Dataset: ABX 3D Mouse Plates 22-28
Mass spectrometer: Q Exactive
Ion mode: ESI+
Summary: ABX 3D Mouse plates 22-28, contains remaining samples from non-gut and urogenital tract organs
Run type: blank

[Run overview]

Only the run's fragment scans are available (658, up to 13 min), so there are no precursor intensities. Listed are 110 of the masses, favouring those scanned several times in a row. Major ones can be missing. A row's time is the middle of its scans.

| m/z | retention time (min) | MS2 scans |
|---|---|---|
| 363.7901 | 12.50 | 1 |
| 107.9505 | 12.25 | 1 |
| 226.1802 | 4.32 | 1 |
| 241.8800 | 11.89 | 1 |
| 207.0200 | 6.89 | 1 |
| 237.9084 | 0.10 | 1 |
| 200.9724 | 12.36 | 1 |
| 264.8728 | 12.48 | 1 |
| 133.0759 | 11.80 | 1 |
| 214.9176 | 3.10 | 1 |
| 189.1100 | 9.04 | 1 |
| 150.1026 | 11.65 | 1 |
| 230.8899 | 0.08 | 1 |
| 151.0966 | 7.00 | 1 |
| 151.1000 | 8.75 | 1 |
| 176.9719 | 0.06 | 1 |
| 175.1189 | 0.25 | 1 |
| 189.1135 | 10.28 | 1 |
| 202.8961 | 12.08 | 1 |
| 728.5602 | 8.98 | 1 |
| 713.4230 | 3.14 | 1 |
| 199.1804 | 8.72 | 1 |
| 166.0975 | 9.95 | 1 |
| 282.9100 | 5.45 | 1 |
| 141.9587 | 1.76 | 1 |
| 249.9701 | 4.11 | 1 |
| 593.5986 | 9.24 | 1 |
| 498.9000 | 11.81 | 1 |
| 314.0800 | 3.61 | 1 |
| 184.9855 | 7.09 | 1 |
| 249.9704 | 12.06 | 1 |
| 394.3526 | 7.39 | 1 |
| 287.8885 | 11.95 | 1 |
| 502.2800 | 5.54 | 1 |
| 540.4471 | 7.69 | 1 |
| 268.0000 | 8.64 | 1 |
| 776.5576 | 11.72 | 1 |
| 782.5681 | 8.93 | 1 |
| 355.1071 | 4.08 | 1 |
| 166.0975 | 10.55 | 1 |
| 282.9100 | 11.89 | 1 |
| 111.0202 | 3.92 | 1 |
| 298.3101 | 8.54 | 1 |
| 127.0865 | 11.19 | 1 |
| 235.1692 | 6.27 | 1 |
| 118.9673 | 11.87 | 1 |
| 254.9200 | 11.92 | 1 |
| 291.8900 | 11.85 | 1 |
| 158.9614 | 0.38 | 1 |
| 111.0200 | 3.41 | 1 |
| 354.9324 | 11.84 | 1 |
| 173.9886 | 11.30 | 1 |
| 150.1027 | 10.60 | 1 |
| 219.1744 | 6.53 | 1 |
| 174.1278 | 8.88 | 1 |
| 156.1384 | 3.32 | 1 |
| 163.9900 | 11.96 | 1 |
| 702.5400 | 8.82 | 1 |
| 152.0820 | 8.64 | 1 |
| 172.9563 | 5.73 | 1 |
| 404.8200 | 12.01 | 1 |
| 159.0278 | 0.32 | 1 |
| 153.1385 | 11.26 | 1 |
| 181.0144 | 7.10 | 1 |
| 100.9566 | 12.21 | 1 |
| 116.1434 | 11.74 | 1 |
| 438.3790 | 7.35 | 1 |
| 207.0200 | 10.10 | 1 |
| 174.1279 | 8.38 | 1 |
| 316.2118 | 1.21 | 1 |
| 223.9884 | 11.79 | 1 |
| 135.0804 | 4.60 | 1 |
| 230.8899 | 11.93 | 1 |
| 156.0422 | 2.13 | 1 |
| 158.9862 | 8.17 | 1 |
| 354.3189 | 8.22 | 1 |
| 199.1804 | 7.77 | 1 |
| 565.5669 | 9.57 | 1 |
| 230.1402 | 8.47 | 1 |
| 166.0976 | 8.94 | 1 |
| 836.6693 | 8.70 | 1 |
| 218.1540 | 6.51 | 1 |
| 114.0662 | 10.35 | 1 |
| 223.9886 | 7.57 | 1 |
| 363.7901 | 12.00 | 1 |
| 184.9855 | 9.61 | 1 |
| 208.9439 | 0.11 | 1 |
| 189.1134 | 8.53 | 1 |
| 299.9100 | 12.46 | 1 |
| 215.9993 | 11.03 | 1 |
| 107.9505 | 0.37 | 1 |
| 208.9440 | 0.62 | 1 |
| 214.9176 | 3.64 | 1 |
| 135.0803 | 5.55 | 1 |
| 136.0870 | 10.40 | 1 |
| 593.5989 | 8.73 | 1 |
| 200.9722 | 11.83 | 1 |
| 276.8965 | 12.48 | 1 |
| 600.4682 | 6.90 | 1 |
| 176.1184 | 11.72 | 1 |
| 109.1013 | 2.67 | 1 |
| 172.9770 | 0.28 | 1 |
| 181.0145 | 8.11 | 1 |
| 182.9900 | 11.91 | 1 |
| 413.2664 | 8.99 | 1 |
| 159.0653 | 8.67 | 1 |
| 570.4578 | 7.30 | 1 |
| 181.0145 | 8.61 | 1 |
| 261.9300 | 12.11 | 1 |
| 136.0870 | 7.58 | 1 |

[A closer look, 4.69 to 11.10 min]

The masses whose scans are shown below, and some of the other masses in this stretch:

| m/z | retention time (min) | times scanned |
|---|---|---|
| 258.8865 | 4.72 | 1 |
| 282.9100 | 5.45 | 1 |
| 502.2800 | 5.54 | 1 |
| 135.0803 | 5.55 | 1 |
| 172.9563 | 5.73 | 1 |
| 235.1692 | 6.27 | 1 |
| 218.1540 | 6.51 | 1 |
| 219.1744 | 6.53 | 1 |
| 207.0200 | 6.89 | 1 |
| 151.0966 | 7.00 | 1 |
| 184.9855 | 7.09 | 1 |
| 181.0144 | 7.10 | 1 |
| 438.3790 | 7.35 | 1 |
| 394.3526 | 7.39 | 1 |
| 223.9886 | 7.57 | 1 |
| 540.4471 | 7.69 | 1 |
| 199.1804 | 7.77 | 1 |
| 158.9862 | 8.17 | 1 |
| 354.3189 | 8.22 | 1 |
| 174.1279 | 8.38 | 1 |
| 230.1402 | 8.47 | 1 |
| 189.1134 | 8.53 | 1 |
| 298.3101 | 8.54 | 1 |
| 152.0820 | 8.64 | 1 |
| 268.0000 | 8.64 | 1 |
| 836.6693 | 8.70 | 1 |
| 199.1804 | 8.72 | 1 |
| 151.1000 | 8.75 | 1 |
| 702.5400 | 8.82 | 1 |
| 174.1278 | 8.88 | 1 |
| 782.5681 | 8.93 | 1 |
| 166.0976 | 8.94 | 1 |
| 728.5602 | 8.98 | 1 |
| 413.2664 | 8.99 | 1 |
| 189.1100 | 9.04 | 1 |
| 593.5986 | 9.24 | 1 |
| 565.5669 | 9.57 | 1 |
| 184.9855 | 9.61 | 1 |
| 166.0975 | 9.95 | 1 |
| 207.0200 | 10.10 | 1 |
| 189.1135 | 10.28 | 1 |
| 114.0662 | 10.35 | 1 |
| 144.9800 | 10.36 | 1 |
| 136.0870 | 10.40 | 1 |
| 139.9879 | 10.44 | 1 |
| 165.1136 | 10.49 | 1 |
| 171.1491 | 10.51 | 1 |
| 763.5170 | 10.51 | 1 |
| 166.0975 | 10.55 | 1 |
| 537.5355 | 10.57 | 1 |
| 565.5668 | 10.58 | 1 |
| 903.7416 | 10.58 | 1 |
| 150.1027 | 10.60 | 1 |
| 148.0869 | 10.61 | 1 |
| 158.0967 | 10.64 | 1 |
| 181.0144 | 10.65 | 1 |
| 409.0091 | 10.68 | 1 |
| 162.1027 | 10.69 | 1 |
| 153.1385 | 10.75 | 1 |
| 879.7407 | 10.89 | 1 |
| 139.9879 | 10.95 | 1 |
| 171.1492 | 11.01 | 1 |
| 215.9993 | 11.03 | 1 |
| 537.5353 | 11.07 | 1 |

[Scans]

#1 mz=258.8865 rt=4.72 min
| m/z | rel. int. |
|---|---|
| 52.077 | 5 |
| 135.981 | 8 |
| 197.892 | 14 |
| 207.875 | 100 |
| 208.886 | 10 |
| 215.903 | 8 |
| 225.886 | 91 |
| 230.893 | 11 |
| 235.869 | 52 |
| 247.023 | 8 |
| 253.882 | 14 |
Likely inorganic or metal-containing ion.

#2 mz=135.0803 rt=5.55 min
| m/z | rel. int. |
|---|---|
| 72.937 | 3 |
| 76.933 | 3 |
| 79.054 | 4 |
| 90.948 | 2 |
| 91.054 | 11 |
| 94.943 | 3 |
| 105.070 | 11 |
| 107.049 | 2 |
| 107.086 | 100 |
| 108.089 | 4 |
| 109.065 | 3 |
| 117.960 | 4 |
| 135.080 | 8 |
C9H11O+; most likely C9H10O as [M+H]+. No structure assigned. Class: Benzene and substituted derivatives.
Peaks: m/z 91.054 C7H7+ (C2H4O lost); m/z 105.070 C8H9+ (CH2O lost); m/z 107.086 C8H11+ (CO lost); m/z 135.080 precursor
Chance of each structure for C9H10O [M+H]+: 0.15 3,4-Dimethylbenzaldehyde, Cc1ccc(C=O)cc1C; 0.07 2,4-Dimethylbenzaldehyde, Cc1ccc(C=O)c(C)c1; 0.04 3,5-Dimethylbenzaldehyde, Cc1cc(C)cc(C=O)c1; 0.74 something else

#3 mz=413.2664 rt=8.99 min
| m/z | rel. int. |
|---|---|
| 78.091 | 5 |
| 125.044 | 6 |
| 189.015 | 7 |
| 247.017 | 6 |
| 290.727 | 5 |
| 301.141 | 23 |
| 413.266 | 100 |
Tentatively Dioctyl Phthalate, CCCCCCCCOC(=O)c1ccccc1C(=O)OCCCCCCCC or a related isomer (C24H38O4, [M+Na]+).

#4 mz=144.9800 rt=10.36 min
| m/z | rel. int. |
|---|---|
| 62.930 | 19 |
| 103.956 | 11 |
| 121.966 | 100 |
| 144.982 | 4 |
Likely inorganic or metal-containing ion. This scan alone may not settle the call.

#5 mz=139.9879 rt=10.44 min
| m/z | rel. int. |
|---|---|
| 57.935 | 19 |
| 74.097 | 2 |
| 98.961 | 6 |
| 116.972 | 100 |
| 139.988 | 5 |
Likely inorganic or metal-containing ion. This scan alone may not settle the call.

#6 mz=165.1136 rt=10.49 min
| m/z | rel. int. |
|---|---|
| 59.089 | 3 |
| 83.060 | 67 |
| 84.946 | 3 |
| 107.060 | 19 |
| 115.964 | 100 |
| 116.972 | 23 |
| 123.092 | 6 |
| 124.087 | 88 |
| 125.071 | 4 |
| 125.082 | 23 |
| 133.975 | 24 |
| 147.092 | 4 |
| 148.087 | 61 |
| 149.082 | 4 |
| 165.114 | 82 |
Best ion formula, uncertain: C8H13N4+.
Peaks: m/z 83.060 C4H7N2+ (C4H6N2 lost); m/z 107.060 C6H7N2+ (C2H6N2 lost); m/z 123.092 C7H11N2+ (CH2N2 lost); m/z 124.087 C6H10N3+ (C2H3N lost); m/z 125.082 C5H9N4+ (C3H4 lost); m/z 148.087 C8H10N3+ (NH3 lost); m/z 165.114 precursor

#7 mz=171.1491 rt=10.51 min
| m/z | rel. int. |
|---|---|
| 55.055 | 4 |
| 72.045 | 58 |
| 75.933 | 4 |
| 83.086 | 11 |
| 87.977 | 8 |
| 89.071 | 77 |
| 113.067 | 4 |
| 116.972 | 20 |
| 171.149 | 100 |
C9H19N2O+; most likely C9H18N2O as [M+H]+. No structure assigned.
Peaks: m/z 55.055 C4H7+; m/z 72.045 C3H6NO+ (C6H13N lost); m/z 83.086 C6H11+ (C3H8N2O lost); m/z 89.071 C3H9N2O+ (C6H10 lost); m/z 171.149 precursor
Chance of each structure for C9H18N2O [M+H]+: 0.19 3-Cyclohexyl-1,1-dimethylurea, CN(C)C(=O)NC1CCCCC1; 0.81 something else

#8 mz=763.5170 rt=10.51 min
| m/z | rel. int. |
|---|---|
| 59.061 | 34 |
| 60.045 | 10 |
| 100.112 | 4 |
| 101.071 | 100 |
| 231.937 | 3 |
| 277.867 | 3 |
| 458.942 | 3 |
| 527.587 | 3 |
No formula scored well. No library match.

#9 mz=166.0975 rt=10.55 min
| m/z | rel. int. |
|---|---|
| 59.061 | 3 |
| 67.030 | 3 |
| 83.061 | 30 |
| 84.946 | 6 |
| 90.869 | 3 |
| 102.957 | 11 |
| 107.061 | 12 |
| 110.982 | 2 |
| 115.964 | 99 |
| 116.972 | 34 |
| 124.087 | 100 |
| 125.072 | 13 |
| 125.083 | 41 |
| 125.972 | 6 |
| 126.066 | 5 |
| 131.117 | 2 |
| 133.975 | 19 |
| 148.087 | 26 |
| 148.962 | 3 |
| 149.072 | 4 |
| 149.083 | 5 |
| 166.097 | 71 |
C8H12N3O+; most likely C8H11N3O as [M+H]+. No structure assigned. This scan alone may not settle the call.
Peaks: m/z 83.061 C4H7N2+ (C4H5NO lost); m/z 107.061 C6H7N2+ (C2H5NO lost); m/z 124.087 C6H10N3+ (C2H2O lost); m/z 125.072 C6H9N2O+ (C2H3N lost); m/z 126.066 C5H8N3O+ (C3H4 lost); m/z 148.087 C8H10N3+ (H2O lost); m/z 166.097 precursor

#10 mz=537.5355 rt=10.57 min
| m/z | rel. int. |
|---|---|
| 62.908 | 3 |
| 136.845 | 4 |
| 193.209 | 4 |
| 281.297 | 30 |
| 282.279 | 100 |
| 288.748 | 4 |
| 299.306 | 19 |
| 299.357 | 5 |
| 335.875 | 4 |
[M+H]+ of C34H68N2O2; probably N-[2-(hexadecanoylamino)ethyl]hexadecanamide, CCCCCCCCCCCCCCCC(=O)NCCNC(=O)CCCCCCCCCCCCCCC or a near isomer.
Peaks: m/z 281.297 C18H37N2+; m/z 282.279 C18H36NO+; m/z 299.306 C18H39N2O+

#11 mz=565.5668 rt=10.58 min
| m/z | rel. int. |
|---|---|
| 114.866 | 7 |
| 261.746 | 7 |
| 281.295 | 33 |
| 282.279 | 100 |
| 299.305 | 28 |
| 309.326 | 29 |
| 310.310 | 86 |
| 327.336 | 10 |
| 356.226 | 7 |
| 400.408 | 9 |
[M+H]+ of C36H72N2O2; probably N-[2-(hexadecanoylamino)ethyl]octadecanamide, CCCCCCCCCCCCCCCCCC(=O)NCCNC(=O)CCCCCCCCCCCCCCC or a near isomer. Class: Fatty Acyls.
Peaks: m/z 281.295 C18H37N2+; m/z 282.279 C18H36NO+; m/z 299.305 C18H39N2O+; m/z 309.326 C20H41N2+; m/z 310.310 C20H40NO+; m/z 327.336 C20H43N2O+

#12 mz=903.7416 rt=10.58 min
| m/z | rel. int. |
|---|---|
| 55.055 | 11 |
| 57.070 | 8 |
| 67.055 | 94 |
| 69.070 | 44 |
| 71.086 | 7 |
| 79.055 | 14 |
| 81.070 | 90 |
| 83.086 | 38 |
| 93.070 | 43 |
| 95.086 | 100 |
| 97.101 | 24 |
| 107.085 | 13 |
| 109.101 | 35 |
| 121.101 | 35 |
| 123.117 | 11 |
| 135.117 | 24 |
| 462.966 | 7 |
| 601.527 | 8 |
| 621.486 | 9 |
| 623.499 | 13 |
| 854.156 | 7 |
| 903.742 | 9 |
C57H100NaO6+; most likely C57H100O6 as [M+Na]+. No structure assigned. Class: Glycerolipids.
Peaks: m/z 55.055 C4H7+; m/z 57.070 C4H9+; m/z 67.055 C5H7+; m/z 69.070 C5H9+; m/z 71.086 C5H11+; m/z 79.055 C6H7+; m/z 81.070 C6H9+; m/z 83.086 C6H11+; m/z 93.070 C7H9+; m/z 95.086 C7H11+; m/z 97.101 C7H13+; m/z 107.085 C8H11+; m/z 109.101 C8H13+; m/z 121.101 C9H13+; m/z 123.117 C9H15+; m/z 135.117 C10H15+; m/z 623.499 C39H68NaO4+; m/z 903.742 precursor

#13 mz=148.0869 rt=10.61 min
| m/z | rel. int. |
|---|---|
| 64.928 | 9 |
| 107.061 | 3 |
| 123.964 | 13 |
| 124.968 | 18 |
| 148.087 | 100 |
The ion is C8H10N3+. This scan alone may not settle the call.

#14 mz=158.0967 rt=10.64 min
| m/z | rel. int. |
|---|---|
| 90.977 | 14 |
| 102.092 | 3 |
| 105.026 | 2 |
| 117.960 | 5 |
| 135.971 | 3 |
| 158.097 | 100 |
Likely inorganic or metal-containing ion. This scan alone may not settle the call.

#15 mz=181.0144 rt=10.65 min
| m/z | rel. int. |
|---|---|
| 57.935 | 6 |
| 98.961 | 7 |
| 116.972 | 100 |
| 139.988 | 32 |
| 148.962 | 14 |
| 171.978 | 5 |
Likely inorganic or metal-containing ion.

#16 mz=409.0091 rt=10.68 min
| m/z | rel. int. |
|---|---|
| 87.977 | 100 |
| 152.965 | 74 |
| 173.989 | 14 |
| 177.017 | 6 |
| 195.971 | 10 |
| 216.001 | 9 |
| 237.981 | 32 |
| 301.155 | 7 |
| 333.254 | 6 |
Likely inorganic or metal-containing ion.

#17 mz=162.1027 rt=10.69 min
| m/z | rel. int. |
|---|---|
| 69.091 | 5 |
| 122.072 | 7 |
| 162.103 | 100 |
C9H12N3+; most likely C9H11N3 as [M+H]+. No structure assigned. This scan alone may not settle the call.
Peaks: m/z 122.072 C6H8N3+ (C3H4 lost); m/z 162.103 precursor
Chance of each structure for C9H11N3 [M+H]+: 0.06 2,8-dimethyl-1,4-dihydropyrido[3,4-d]pyrimidine, CC1=NCc2ccnc(C)c2N1; 0.04 N,6-dimethyl-N-prop-2-ynylpyrimidin-4-amine, C#CCN(C)c1cc(C)ncn1; 0.03 C1=CN(c2ccccn2)CCN1 (in silico); 0.87 something else

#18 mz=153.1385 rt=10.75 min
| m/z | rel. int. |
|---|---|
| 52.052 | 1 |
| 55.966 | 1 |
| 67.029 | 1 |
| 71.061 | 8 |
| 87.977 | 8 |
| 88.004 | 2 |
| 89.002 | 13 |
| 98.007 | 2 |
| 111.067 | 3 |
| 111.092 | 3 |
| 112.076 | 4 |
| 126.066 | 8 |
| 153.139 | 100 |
Best ion formula, uncertain: C9H17N2+. This scan alone may not settle the call.

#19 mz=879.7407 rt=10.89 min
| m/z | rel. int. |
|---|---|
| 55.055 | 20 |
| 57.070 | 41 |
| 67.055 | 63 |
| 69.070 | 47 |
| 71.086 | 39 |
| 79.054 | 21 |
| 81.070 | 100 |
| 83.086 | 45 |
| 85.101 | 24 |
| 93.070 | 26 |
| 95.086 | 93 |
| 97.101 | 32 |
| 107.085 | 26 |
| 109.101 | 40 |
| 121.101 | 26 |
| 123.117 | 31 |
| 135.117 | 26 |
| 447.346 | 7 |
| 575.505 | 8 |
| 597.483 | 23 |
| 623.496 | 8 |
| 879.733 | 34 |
C55H100NaO6+; most likely C55H100O6 as [M+Na]+. No structure assigned.
Peaks: m/z 55.055 C4H7+; m/z 57.070 C4H9+; m/z 67.055 C5H7+; m/z 69.070 C5H9+; m/z 71.086 C5H11+; m/z 79.054 C6H7+; m/z 81.070 C6H9+; m/z 83.086 C6H11+; m/z 85.101 C6H13+; m/z 93.070 C7H9+; m/z 95.086 C7H11+; m/z 97.101 C7H13+; m/z 107.085 C8H11+; m/z 109.101 C8H13+; m/z 121.101 C9H13+; m/z 123.117 C9H15+; m/z 135.117 C10H15+; m/z 575.505 C37H67O4+; m/z 597.483 C37H66NaO4+; m/z 879.733 precursor

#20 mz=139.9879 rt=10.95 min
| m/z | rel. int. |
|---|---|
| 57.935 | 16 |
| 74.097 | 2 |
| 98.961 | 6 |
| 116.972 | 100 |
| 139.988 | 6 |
Likely inorganic or metal-containing ion.

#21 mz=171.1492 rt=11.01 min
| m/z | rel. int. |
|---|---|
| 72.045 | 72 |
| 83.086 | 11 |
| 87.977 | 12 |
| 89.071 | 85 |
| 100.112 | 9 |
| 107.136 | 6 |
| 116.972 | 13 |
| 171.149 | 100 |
C9H19N2O+; most likely C9H18N2O as [M+H]+. No structure assigned.
Peaks: m/z 72.045 C3H6NO+ (C6H13N lost); m/z 83.086 C6H11+ (C3H8N2O lost); m/z 89.071 C3H9N2O+ (C6H10 lost); m/z 100.112 C6H14N+ (C3H5NO lost); m/z 171.149 precursor
Chance of each structure for C9H18N2O [M+H]+: 0.19 3-Cyclohexyl-1,1-dimethylurea, CN(C)C(=O)NC1CCCCC1; 0.81 something else

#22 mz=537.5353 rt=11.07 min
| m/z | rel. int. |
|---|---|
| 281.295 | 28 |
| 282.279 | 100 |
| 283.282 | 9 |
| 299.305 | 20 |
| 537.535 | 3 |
Tentatively N-[2-(hexadecanoylamino)ethyl]hexadecanamide, CCCCCCCCCCCCCCCC(=O)NCCNC(=O)CCCCCCCCCCCCCCC or a related isomer (C34H68N2O2, [M+H]+). Class: Fatty Acyls.
Peaks: m/z 281.295 C18H37N2+; m/z 282.279 C18H36NO+; m/z 299.305 C18H39N2O+; m/z 537.535 precursor

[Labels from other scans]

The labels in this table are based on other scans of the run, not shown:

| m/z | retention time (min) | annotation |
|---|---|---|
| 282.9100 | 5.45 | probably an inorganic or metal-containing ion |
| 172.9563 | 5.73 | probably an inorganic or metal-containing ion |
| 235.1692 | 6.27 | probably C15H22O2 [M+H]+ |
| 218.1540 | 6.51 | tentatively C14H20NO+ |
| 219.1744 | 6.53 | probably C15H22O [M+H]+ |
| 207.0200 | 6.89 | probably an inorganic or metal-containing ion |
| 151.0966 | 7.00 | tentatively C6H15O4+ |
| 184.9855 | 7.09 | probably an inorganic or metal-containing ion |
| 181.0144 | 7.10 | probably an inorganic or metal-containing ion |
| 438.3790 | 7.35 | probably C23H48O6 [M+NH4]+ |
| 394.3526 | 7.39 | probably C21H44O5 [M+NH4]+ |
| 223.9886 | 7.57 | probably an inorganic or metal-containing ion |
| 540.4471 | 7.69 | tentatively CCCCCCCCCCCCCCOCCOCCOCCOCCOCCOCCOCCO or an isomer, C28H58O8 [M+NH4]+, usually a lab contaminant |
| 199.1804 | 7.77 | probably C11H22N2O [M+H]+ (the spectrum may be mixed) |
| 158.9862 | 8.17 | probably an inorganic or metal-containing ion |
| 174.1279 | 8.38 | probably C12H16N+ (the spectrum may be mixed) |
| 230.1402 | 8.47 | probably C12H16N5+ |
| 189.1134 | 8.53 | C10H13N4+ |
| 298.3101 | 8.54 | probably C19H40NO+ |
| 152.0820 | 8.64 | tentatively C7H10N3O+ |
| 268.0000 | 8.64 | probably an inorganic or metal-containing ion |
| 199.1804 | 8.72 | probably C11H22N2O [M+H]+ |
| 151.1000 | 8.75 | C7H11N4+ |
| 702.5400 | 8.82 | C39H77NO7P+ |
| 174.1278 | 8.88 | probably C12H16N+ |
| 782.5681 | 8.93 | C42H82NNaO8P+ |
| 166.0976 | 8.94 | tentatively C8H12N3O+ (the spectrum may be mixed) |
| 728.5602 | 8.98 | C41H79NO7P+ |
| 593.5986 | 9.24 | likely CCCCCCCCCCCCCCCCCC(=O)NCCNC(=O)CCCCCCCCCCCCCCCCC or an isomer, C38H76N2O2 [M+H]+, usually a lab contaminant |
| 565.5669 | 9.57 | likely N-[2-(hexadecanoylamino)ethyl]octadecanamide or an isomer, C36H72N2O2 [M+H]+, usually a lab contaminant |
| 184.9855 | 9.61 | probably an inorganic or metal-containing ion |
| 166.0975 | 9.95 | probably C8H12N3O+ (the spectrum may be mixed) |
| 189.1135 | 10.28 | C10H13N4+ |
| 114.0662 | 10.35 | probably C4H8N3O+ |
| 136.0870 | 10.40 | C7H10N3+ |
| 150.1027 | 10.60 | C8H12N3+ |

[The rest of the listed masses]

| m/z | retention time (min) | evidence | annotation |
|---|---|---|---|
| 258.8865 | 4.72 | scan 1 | probably an inorganic or metal-containing ion |
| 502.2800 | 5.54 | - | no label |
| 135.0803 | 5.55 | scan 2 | probably C9H10O [M+H]+ |
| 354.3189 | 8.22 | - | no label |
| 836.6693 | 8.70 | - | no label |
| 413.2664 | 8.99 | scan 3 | tentatively Dioctyl Phthalate or an isomer, C24H38O4 [M+Na]+, usually a lab contaminant |
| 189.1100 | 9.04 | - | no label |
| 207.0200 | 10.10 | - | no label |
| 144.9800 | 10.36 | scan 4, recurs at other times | probably an inorganic or metal-containing ion (perhaps background, or a peak's tail) |
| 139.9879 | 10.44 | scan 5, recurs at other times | probably an inorganic or metal-containing ion (perhaps background, or a peak's tail) |
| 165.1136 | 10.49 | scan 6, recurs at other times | tentatively C8H13N4+ (perhaps background, or a peak's tail) |
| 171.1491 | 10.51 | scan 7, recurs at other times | probably C9H18N2O [M+H]+ (perhaps background, or a peak's tail) |
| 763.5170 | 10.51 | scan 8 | no label |
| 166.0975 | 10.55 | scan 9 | probably C8H11N3O [M+H]+ |
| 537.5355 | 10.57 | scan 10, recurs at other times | likely N-[2-(hexadecanoylamino)ethyl]hexadecanamide or an isomer, C34H68N2O2 [M+H]+, usually a lab contaminant (perhaps background, or a peak's tail) |
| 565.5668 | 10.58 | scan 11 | likely N-[2-(hexadecanoylamino)ethyl]octadecanamide or an isomer, C36H72N2O2 [M+H]+, usually a lab contaminant |
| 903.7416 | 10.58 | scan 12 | probably C57H100O6 [M+Na]+ |
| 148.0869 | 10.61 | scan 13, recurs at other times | probably C8H10N3+ (perhaps background, or a peak's tail) |
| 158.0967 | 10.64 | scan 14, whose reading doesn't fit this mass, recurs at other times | no label (perhaps background, or a peak's tail) |
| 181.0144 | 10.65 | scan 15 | probably an inorganic or metal-containing ion |
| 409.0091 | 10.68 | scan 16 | probably an inorganic or metal-containing ion |
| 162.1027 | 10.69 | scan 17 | probably C9H11N3 [M+H]+ |
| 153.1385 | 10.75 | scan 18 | tentatively C9H17N2+ |
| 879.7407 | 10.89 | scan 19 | probably C55H100O6 [M+Na]+ |
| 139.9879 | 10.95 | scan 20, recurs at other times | probably an inorganic or metal-containing ion (perhaps background, or a peak's tail) |
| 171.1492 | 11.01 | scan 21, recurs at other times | probably C9H18N2O [M+H]+ (perhaps background, or a peak's tail) |
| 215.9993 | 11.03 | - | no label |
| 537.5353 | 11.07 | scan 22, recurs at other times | tentatively N-[2-(hexadecanoylamino)ethyl]hexadecanamide or an isomer, C34H68N2O2 [M+H]+, usually a lab contaminant (perhaps background, or a peak's tail) |